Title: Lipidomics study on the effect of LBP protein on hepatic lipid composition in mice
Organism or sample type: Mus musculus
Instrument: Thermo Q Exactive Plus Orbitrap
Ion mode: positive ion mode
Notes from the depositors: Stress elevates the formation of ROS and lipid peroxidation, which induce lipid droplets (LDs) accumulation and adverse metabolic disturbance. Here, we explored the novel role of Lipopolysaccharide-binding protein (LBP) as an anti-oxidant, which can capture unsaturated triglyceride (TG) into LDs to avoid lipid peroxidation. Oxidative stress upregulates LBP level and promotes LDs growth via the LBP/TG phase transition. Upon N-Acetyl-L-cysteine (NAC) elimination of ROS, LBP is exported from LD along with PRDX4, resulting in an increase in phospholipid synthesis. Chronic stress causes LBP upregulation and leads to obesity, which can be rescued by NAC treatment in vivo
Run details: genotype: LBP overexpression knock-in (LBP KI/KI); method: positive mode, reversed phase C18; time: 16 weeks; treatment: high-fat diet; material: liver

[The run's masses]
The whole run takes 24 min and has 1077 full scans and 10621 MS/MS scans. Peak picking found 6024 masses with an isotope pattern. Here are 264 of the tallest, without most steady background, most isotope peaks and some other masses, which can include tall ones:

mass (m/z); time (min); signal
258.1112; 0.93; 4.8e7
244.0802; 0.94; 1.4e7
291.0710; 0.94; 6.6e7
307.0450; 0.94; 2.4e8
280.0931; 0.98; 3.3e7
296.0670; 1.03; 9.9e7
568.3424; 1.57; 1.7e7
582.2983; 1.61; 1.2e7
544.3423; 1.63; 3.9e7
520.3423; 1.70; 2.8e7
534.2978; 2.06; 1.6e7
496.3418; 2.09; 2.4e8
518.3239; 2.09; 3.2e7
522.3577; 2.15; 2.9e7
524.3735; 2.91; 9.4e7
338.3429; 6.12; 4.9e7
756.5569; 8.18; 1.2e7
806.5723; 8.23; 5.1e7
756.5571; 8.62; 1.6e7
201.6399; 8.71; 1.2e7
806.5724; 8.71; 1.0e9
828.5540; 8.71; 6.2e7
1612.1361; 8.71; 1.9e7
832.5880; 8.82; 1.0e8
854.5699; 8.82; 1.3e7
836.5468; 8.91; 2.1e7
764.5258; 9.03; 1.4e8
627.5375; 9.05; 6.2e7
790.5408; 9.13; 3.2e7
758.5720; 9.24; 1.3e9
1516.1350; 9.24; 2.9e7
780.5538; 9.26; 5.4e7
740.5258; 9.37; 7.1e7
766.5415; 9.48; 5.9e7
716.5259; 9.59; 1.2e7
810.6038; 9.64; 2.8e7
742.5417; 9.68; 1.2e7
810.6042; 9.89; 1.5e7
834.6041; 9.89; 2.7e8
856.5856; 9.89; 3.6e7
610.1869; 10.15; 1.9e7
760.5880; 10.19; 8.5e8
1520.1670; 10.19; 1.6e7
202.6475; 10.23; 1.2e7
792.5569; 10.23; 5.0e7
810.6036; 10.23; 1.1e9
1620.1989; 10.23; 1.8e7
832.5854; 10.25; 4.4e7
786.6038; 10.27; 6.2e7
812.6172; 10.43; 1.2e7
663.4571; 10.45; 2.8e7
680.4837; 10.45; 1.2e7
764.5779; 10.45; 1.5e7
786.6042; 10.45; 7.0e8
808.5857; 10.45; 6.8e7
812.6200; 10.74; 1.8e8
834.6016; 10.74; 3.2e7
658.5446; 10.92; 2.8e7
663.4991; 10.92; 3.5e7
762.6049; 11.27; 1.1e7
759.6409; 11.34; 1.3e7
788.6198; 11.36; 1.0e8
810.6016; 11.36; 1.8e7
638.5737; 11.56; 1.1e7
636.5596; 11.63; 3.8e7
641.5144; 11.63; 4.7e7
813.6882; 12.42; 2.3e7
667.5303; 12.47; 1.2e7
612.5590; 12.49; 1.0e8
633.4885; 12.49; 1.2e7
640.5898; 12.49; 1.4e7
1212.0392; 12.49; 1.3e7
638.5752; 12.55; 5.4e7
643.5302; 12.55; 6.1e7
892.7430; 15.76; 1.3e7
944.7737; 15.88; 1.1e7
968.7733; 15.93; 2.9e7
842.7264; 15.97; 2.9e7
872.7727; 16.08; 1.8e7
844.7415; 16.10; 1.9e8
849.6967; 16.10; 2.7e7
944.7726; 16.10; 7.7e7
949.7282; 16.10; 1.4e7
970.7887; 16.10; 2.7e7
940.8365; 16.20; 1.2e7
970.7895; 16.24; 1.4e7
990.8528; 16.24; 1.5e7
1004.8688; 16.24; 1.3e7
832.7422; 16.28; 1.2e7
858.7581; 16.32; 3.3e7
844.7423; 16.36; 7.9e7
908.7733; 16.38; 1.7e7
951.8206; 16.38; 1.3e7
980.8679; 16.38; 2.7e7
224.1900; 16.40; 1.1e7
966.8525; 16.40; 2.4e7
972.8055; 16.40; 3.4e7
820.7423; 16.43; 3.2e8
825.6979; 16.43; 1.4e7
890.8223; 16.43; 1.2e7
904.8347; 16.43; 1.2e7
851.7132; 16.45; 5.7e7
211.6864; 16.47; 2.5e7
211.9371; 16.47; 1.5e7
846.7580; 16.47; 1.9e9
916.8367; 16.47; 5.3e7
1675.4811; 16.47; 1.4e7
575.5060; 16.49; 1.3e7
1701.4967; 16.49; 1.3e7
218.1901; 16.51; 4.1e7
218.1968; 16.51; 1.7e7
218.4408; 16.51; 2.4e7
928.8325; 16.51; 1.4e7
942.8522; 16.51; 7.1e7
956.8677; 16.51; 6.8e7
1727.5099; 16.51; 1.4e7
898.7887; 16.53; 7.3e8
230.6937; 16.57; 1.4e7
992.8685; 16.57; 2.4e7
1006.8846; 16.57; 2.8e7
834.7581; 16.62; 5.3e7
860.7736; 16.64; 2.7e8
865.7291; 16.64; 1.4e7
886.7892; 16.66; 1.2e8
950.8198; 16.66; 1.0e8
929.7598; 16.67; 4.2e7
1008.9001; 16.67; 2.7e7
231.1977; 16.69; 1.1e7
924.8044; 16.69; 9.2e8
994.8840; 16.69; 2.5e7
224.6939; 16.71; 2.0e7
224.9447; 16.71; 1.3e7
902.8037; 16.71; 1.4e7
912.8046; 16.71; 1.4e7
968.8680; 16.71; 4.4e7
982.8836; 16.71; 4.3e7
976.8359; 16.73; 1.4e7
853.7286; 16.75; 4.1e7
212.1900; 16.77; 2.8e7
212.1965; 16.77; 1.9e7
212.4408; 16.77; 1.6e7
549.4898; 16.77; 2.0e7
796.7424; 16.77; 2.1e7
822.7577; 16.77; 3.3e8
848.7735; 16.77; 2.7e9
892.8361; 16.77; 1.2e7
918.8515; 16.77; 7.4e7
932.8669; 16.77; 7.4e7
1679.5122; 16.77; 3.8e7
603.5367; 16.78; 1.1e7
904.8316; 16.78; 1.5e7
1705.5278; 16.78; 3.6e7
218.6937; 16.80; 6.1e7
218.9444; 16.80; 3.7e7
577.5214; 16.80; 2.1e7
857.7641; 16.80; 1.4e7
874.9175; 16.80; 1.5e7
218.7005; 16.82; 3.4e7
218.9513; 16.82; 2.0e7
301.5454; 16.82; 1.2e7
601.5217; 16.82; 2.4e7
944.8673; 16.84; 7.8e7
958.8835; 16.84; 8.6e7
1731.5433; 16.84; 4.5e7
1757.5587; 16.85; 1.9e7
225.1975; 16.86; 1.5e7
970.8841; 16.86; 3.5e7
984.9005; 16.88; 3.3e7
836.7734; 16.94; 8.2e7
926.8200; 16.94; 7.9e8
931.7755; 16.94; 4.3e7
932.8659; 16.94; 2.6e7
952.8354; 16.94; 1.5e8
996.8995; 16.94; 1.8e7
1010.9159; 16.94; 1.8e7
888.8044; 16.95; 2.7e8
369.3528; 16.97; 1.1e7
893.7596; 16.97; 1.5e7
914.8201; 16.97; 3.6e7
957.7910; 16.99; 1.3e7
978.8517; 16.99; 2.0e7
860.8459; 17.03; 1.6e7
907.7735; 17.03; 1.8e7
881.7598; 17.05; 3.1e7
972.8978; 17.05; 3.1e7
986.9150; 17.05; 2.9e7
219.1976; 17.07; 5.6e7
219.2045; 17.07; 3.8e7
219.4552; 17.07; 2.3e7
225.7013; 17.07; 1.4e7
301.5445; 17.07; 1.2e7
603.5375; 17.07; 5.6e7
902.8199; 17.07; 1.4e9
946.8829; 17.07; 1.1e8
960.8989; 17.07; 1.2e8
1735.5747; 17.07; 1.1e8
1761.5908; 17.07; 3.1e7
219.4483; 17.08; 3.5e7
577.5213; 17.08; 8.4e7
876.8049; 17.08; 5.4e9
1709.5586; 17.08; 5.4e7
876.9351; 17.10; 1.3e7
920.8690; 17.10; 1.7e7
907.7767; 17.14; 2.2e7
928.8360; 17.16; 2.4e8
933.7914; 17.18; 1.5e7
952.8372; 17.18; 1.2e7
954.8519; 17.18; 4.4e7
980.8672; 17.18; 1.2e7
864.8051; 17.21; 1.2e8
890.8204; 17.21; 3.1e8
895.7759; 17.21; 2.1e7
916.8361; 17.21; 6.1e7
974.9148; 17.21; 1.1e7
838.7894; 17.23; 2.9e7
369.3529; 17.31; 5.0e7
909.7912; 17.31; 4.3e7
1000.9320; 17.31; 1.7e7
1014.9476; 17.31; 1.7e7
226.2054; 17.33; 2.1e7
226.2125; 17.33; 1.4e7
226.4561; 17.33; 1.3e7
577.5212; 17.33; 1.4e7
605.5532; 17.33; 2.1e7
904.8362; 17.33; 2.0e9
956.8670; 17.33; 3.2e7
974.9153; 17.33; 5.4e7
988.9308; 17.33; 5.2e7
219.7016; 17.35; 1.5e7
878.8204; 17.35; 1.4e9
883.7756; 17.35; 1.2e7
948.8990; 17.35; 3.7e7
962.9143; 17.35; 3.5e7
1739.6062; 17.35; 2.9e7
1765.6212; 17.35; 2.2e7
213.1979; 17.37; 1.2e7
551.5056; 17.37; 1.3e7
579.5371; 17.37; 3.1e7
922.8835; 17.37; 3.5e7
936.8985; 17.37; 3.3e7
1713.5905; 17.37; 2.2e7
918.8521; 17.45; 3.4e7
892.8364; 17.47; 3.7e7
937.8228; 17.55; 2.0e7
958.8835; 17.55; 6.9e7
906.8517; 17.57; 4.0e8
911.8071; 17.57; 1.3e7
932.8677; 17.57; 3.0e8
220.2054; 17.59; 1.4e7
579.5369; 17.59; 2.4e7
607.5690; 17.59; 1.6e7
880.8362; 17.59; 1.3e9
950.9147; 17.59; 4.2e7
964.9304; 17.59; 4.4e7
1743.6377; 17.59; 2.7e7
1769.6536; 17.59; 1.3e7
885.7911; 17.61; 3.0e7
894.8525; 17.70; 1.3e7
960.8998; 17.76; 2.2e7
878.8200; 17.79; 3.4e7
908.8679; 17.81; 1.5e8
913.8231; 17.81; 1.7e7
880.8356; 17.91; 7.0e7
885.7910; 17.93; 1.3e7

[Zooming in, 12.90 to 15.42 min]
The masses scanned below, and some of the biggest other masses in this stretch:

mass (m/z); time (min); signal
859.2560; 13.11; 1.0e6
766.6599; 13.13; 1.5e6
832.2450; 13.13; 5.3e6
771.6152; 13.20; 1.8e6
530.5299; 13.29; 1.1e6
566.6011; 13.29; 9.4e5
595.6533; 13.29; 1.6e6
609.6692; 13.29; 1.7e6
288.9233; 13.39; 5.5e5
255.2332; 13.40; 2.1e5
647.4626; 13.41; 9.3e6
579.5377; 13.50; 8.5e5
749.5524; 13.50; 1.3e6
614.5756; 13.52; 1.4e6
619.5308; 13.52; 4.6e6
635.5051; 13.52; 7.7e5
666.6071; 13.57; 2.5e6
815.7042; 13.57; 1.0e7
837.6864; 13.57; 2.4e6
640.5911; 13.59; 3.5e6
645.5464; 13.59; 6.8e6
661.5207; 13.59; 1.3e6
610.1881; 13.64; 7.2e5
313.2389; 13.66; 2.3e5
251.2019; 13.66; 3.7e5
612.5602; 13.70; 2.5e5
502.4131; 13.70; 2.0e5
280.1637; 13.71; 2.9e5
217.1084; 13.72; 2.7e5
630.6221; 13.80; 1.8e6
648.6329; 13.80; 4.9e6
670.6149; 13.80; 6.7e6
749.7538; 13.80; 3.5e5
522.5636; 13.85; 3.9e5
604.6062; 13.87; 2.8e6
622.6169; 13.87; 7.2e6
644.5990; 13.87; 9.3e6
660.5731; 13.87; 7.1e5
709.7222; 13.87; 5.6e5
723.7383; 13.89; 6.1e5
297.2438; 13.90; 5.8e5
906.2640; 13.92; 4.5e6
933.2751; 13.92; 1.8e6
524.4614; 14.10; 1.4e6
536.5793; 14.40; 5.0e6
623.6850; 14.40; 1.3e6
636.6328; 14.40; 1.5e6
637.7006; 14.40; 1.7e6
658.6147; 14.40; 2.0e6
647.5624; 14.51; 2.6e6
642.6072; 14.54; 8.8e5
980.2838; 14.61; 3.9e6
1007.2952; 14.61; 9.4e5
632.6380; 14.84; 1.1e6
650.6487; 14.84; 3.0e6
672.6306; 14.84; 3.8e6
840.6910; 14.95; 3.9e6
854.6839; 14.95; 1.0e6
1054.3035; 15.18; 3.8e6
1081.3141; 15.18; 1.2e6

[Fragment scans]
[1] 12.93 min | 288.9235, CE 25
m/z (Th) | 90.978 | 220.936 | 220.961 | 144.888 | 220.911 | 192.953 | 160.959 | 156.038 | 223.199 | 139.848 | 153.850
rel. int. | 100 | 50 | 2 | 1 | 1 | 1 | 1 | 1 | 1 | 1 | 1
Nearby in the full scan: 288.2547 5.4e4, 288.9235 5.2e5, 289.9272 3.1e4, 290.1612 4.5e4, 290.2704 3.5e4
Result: Reads as inorganic or metal-containing ion. Estimated probability 0.80.

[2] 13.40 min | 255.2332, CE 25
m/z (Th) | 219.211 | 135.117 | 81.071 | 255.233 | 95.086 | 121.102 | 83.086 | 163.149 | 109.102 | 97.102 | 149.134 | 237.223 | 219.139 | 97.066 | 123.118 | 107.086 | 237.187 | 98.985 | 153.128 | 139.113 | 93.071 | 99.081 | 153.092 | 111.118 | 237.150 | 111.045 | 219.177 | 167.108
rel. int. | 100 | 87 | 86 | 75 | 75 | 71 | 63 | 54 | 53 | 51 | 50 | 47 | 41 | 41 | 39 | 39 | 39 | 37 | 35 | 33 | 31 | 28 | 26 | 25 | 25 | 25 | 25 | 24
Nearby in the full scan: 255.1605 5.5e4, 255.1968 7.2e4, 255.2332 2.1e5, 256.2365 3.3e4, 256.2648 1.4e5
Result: Ion formula C16H31O2+; adduct and structure open. Estimated probability 1.00. Likely class: Fatty Acyls.
Annotated peaks: 81.071 C6H9+; 83.086 C6H11+; 93.071 C7H9+; 95.086 C7H11+; 97.066 C6H9O+; 97.102 C7H13+; 99.081 C6H11O+; 107.086 C8H11+; 109.102 C8H13+; 111.118 C8H15+; 123.118 C9H15+; 139.113 C9H15O+; 237.223 C16H29O+ loss of H2O; 255.233 C16H31O2+ (precursor)

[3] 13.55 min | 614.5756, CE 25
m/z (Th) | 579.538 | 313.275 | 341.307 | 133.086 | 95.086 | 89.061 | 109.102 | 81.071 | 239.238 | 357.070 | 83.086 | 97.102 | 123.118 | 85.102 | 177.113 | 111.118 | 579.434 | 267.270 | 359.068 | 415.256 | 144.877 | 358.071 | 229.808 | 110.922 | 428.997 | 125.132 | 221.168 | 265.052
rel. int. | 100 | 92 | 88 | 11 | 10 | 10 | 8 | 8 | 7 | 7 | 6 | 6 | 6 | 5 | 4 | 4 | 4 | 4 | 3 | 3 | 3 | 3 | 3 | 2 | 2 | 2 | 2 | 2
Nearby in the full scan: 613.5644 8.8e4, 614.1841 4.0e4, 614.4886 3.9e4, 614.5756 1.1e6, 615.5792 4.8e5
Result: Fragments are those of a diacylglycerol. Mass fits DG 16:0_18:0, C37H72O5, as [M+NH4]+.
Annotated peaks: 81.071 C6H9+; 83.086 C6H11+; 85.102 C6H13+; 95.086 C7H11+; 97.102 C7H13+; 109.102 C8H13+; 123.118 C9H15+; 239.238 C16H31O+; 341.307 C21H41O3+; 579.538 C37H71O4+ loss of H2O + NH3

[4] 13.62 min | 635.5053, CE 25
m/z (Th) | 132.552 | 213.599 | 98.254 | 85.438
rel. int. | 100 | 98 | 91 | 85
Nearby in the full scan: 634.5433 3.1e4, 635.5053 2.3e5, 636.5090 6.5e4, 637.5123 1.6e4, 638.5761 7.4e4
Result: Comes out with scan 3, and the two masses fit one molecule, C37H72O5, as [M+NH4]+ there and [M+K]+ here. That would make the ion C37H72KO5+.

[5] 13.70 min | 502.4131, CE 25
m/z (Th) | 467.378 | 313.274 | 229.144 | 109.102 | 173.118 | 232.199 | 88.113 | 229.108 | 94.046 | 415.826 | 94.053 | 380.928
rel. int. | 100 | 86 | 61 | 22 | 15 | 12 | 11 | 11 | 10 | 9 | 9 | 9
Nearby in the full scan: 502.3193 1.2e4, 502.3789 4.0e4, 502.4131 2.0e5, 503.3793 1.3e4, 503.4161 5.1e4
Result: Neutral losses: H2O + NH3 to 467.378. Low-mass fragments fit 109.102 C8H13+, 88.113 C5H14N+.

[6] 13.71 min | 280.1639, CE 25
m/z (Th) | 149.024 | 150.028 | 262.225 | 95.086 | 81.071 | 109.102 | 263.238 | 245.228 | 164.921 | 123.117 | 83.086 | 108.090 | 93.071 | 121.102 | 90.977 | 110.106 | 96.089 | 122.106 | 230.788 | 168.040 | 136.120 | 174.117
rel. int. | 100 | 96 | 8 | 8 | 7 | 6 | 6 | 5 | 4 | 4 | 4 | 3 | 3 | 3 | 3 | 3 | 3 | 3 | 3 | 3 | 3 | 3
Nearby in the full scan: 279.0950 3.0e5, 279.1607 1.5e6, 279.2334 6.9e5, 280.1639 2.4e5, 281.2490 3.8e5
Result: Tentatively Butyl isobutyl phthalate, CCCCOC(=O)c1ccccc1C(=O)OCC(C)C or a related isomer (C16H22O4, [M+H]+). Estimated probability 0.50. Likely class: Benzene and substituted derivatives. What was isolated is the M+1 isotope of that ion. The spectrum may be mixed.

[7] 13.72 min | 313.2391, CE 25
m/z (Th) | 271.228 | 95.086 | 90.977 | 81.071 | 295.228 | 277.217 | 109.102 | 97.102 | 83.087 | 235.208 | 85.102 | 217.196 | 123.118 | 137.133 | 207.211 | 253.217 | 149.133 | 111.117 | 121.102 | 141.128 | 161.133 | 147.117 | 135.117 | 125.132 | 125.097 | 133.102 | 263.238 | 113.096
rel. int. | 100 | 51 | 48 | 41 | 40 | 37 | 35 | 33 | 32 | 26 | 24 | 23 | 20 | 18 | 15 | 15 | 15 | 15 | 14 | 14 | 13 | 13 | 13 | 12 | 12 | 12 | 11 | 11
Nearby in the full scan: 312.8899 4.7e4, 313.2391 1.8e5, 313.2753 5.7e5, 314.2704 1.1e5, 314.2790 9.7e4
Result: Ion formula C18H33O4+; adduct and structure open. Estimated probability 0.98. The spectrum may be mixed.
Annotated peaks: 81.071 C6H9+; 83.087 C6H11+; 85.102 C6H13+; 95.086 C7H11+; 97.102 C7H13+; 109.102 C8H13+; 111.117 C8H15+; 113.096 C7H13O+; 123.118 C9H15+; 125.097 C8H13O+; 133.102 C10H13+; 135.117 C10H15+; 137.133 C10H17+; 141.128 C9H17O+; 147.117 C11H15+; 161.133 C12H17+; 217.196 C16H25+; 235.208 C16H27O+ loss of C2H6O3

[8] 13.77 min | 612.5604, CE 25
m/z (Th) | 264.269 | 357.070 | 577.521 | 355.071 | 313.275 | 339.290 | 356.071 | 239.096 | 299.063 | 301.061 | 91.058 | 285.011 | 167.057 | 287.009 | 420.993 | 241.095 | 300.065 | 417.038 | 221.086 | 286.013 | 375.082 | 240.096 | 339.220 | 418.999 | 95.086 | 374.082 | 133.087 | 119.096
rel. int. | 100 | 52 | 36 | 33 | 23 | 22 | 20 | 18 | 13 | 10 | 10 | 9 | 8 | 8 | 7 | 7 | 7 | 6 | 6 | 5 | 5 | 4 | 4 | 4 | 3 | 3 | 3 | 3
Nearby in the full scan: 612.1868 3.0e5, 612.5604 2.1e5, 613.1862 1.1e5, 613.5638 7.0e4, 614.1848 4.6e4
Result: Ion formula C37H74NO5+; adduct and structure open. The spectrum may be mixed.

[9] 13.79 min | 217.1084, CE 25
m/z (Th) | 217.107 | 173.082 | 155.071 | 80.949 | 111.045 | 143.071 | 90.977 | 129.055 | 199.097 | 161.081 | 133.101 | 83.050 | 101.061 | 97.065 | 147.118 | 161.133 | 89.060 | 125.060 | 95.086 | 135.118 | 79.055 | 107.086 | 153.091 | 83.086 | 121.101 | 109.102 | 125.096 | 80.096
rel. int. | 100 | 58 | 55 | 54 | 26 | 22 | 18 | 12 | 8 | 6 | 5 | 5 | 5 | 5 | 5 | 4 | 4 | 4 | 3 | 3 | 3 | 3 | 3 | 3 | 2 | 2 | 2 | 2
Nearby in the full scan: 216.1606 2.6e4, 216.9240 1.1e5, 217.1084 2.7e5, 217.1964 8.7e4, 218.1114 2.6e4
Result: Low-mass fragments fit 147.118 C11H15+, 143.071 C7H11O3+, 125.060 C7H9O2+, 111.045 C6H7O2+, 101.061 C5H9O2+, 97.065 C6H9O+, 95.086 C7H11+, 89.060 C4H9O2+, 83.050 C5H7O+, 79.055 C6H7+. The spectrum may be mixed.

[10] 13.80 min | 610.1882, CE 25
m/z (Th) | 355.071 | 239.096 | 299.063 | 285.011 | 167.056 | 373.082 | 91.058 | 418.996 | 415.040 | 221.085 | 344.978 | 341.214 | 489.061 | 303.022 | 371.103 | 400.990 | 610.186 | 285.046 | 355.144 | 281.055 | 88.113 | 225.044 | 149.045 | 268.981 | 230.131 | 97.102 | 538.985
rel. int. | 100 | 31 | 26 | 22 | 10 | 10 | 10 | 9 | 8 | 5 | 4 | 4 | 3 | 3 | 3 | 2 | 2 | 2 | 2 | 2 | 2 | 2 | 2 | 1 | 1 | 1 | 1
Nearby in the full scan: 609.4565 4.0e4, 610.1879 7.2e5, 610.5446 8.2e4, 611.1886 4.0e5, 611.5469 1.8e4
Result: Reads as siloxane background ion. Estimated probability 0.95.

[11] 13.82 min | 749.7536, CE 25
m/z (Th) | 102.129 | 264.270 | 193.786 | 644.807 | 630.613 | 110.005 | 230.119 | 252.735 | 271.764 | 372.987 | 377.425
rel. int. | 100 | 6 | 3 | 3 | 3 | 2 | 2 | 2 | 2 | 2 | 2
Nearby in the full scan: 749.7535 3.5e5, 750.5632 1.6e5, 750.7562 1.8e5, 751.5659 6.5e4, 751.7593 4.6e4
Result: Formula candidates: C48H97N2O3+, score 0.62. If right, neutral C48H96N2O3, [M+H]+. If C48H97N2O3+: fragment formulas: 264.270 C18H34N+, 102.129 C6H16N+.

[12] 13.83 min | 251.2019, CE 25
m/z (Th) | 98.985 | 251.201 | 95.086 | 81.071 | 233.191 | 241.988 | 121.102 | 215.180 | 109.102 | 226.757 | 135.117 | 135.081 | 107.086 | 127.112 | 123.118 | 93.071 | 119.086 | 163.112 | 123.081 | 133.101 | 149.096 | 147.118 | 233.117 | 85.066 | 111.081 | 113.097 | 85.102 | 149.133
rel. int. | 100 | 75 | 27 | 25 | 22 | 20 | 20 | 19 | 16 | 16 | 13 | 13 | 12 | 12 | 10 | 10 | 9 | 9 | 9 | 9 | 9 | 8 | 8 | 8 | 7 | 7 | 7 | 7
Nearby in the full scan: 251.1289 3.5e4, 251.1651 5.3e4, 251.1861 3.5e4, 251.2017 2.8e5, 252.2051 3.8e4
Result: Ion formula C16H27O2+; adduct and structure open.

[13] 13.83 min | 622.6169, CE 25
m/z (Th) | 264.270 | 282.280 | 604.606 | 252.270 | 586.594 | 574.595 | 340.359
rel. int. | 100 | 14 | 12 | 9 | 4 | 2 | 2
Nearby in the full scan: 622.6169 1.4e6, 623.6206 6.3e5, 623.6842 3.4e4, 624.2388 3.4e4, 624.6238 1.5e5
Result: ceramide; Cer 18:1;O2/22:0; C40H79NO3; [M+H]+.
Annotated peaks: 252.270 C17H34N+; 604.606 C40H78NO2+ loss of H2O

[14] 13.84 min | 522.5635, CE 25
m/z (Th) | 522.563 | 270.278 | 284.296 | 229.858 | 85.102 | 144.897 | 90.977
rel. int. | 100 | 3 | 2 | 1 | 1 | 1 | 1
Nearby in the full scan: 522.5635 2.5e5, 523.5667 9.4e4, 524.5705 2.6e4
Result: Ion formula probably C35H72NO+. A better scan would help confirm this.

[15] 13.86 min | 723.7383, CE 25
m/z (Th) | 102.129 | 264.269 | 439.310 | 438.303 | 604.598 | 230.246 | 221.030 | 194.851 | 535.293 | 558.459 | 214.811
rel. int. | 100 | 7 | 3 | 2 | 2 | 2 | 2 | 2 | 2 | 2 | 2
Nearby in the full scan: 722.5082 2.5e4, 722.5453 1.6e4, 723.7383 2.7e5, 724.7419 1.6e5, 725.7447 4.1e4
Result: Low-mass fragments fit 102.129 C6H16N+. Formula candidates: C46H95N2O3+, score 0.25.

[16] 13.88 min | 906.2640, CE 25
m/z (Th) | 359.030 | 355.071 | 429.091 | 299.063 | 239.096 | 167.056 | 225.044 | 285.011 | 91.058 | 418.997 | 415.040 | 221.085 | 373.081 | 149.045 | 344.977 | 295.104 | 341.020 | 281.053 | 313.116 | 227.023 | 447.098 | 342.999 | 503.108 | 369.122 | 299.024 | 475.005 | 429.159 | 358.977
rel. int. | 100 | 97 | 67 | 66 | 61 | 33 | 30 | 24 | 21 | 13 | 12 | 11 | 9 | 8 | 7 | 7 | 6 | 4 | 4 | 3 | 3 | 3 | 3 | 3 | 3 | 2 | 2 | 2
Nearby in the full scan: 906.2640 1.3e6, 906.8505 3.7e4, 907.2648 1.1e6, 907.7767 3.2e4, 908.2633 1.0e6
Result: Reads as siloxane background ion. Estimated probability 0.95.

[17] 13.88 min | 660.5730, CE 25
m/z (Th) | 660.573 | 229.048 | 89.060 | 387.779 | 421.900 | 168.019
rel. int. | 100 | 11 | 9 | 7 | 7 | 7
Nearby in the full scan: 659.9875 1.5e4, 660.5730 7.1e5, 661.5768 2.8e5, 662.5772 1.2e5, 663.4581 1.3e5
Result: Comes out with scan 13, and the two masses fit one molecule, C40H79NO3, as [M+H]+ there and [M+K]+ here. That would make the ion C40H79KNO3+.

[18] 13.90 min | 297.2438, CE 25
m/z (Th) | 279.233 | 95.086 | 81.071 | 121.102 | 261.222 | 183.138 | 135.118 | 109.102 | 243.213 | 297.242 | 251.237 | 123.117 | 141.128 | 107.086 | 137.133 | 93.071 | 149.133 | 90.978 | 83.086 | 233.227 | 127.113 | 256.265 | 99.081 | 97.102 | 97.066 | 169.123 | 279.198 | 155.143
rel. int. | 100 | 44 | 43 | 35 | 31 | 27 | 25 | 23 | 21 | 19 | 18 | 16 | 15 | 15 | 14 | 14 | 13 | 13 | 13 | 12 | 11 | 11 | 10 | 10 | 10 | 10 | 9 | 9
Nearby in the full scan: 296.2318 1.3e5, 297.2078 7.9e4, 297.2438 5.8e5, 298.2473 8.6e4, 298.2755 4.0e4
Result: Ion formula C18H33O3+; adduct and structure open. Estimated probability 1.00.
Annotated peaks: 81.071 C6H9+; 83.086 C6H11+; 93.071 C7H9+; 95.086 C7H11+; 97.066 C6H9O+; 97.102 C7H13+; 99.081 C6H11O+; 107.086 C8H11+; 109.102 C8H13+; 123.117 C9H15+; 127.113 C8H15O+; 135.118 C10H15+; 137.133 C10H17+; 141.128 C9H17O+; 149.133 C11H17+; 155.143 C10H19O+; 169.123 C10H17O2+; 243.213 C18H27+ loss of 3 H2O; 297.242 C18H33O3+ (precursor)

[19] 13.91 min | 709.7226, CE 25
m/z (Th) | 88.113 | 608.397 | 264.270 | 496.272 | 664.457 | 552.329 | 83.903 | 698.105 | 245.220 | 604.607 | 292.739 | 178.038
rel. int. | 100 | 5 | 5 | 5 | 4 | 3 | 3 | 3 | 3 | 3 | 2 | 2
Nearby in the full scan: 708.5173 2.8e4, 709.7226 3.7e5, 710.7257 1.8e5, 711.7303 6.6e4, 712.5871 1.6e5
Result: Low-mass fragments fit 88.113 C5H14N+. Formula candidates: C45H93N2O3+, score 0.41.

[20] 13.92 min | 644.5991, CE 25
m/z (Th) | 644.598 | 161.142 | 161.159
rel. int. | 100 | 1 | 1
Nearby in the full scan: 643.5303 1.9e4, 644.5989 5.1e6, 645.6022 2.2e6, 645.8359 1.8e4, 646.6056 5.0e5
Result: Elutes with scan 13, and together they fit one molecule, C40H79NO3, as [M+H]+ there and [M+Na]+ here. Tentatively the lipid Cer 40:1;O2 (C40H79NO3, [M+Na]+). This ion alone may not settle the call. Estimated probability 0.51.

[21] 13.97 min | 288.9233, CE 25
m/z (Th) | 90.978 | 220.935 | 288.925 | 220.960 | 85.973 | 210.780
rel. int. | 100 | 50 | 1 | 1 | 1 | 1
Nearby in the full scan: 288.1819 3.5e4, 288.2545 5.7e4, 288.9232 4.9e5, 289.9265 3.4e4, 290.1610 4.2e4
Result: Reads as inorganic or metal-containing ion. Estimated probability 0.65.

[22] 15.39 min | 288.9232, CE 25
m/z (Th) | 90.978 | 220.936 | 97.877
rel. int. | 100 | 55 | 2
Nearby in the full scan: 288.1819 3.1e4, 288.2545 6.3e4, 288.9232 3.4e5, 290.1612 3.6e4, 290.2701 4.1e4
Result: Reads as inorganic or metal-containing ion. A better scan would help confirm this. Estimated probability 0.78.

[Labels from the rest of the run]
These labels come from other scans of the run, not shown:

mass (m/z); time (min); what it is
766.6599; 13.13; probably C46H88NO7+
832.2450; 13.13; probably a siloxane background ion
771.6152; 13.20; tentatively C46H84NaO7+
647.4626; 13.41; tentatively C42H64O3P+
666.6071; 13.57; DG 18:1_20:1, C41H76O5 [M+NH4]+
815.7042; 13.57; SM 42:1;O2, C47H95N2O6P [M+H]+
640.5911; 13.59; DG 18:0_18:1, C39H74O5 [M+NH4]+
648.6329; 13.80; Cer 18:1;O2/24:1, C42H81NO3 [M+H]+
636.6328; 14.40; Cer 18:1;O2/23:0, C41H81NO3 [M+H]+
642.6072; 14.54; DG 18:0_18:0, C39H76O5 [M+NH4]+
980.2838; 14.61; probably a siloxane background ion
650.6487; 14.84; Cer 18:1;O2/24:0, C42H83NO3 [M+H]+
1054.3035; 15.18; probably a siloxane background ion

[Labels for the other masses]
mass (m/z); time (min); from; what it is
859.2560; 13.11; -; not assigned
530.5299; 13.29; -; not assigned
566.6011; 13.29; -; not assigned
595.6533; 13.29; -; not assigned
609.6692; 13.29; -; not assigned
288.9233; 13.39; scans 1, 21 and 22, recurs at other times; probably an inorganic or metal-containing ion (perhaps background, or a peak's tail)
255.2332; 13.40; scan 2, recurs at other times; C16H31O2+ (perhaps background, or a peak's tail)
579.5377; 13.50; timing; probably [M+H-H2O]+ of the molecule that gives 614.5756 (DG 16:0_18:0)
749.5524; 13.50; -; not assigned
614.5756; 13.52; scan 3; DG 16:0_18:0, C37H72O5 [M+NH4]+
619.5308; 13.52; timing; probably [M+Na]+ of the molecule that gives 614.5756 (DG 16:0_18:0)
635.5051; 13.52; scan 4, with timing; probably [M+K]+ of the molecule that gives 614.5756 (DG 16:0_18:0)
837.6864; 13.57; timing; probably [M+Na]+ of the molecule that gives 815.7042 (SM 42:1;O2)
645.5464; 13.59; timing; probably [M+Na]+ of the molecule that gives 640.5911 (DG 18:0_18:1)
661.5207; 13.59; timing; probably [M+K]+ of the molecule that gives 640.5911 (DG 18:0_18:1)
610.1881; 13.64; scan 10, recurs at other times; probably a siloxane background ion (perhaps background, or a peak's tail)
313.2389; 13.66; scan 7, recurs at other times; C18H33O4+ (the spectrum may be mixed) (perhaps background, or a peak's tail)
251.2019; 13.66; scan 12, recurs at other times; probably C16H27O2+ (perhaps background, or a peak's tail)
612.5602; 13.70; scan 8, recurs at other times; probably C37H74NO5+ (the spectrum may be mixed) (perhaps background, or a peak's tail)
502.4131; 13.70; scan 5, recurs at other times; not assigned (perhaps background, or a peak's tail)
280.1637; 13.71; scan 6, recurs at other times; perhaps an isotope peak of C16H23O4+ (perhaps background, or a peak's tail)
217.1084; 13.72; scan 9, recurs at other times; not assigned (perhaps background, or a peak's tail)
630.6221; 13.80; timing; probably [M+H-H2O]+ of the molecule that gives 648.6329 (Cer 18:1;O2/24:1)
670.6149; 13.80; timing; probably [M+Na]+ of the molecule that gives 648.6329 (Cer 18:1;O2/24:1)
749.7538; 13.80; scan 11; not assigned
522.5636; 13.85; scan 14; tentatively C35H72NO+
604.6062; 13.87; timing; probably [M+H-H2O]+ of the molecule that gives 622.6169 (Cer 18:1;O2/22:0)
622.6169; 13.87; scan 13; Cer 18:1;O2/22:0, C40H79NO3 [M+H]+
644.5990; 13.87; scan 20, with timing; probably [M+Na]+ of the molecule that gives 622.6169 (Cer 18:1;O2/22:0)
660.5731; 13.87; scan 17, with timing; probably [M+K]+ of the molecule that gives 622.6169 (Cer 18:1;O2/22:0)
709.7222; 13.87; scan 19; not assigned
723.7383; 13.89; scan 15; not assigned
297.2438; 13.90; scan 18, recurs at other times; C18H33O3+ (perhaps background, or a peak's tail)
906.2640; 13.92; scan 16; probably a siloxane background ion
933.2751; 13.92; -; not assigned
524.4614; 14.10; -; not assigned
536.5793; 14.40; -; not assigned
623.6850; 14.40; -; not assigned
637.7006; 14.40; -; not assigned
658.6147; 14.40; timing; probably [M+Na]+ of the molecule that gives 636.6328 (Cer 18:1;O2/23:0)
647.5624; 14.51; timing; probably [M+Na]+ of the molecule that gives 642.6072 (DG 18:0_18:0)
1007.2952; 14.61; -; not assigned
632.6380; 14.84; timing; probably [M+H-H2O]+ of the molecule that gives 650.6487 (Cer 18:1;O2/24:0)
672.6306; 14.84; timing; probably [M+Na]+ of the molecule that gives 650.6487 (Cer 18:1;O2/24:0)
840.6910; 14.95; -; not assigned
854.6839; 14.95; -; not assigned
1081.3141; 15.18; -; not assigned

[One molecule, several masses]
- At 13.52 min, 4 masses probably come from one molecule, DG 16:0_18:0 (C37H72O5): 614.5756 [M+NH4]+, 619.5308 [M+Na]+, 635.5051 [M+K]+ and 579.5377 [M+H-H2O]+.
- At 13.57 min, 2 masses probably come from one molecule, SM 42:1;O2 (C47H95N2O6P): 815.7042 [M+H]+ and 837.6864 [M+Na]+.
- At 13.59 min, 3 masses probably come from one molecule, DG 18:0_18:1 (C39H74O5): 640.5911 [M+NH4]+, 645.5464 [M+Na]+ and 661.5207 [M+K]+.
- At 13.80 min, 3 masses probably come from one molecule, Cer 18:1;O2/24:1 (C42H81NO3): 648.6329 [M+H]+, 670.6149 [M+Na]+ and 630.6221 [M+H-H2O]+.
- At 13.87 min, 4 masses probably come from one molecule, Cer 18:1;O2/22:0 (C40H79NO3): 622.6169 [M+H]+, 644.5990 [M+Na]+, 660.5731 [M+K]+ and 604.6062 [M+H-H2O]+.
- At 14.40 min, 2 masses probably come from one molecule, Cer 18:1;O2/23:0 (C41H81NO3): 636.6328 [M+H]+ and 658.6147 [M+Na]+.
- At 14.54 min, 2 masses probably come from one molecule, DG 18:0_18:0 (C39H76O5): 642.6072 [M+NH4]+ and 647.5624 [M+Na]+.
- At 14.84 min, 3 masses probably come from one molecule, Cer 18:1;O2/24:0 (C42H83NO3): 650.6487 [M+H]+, 672.6306 [M+Na]+ and 632.6380 [M+H-H2O]+.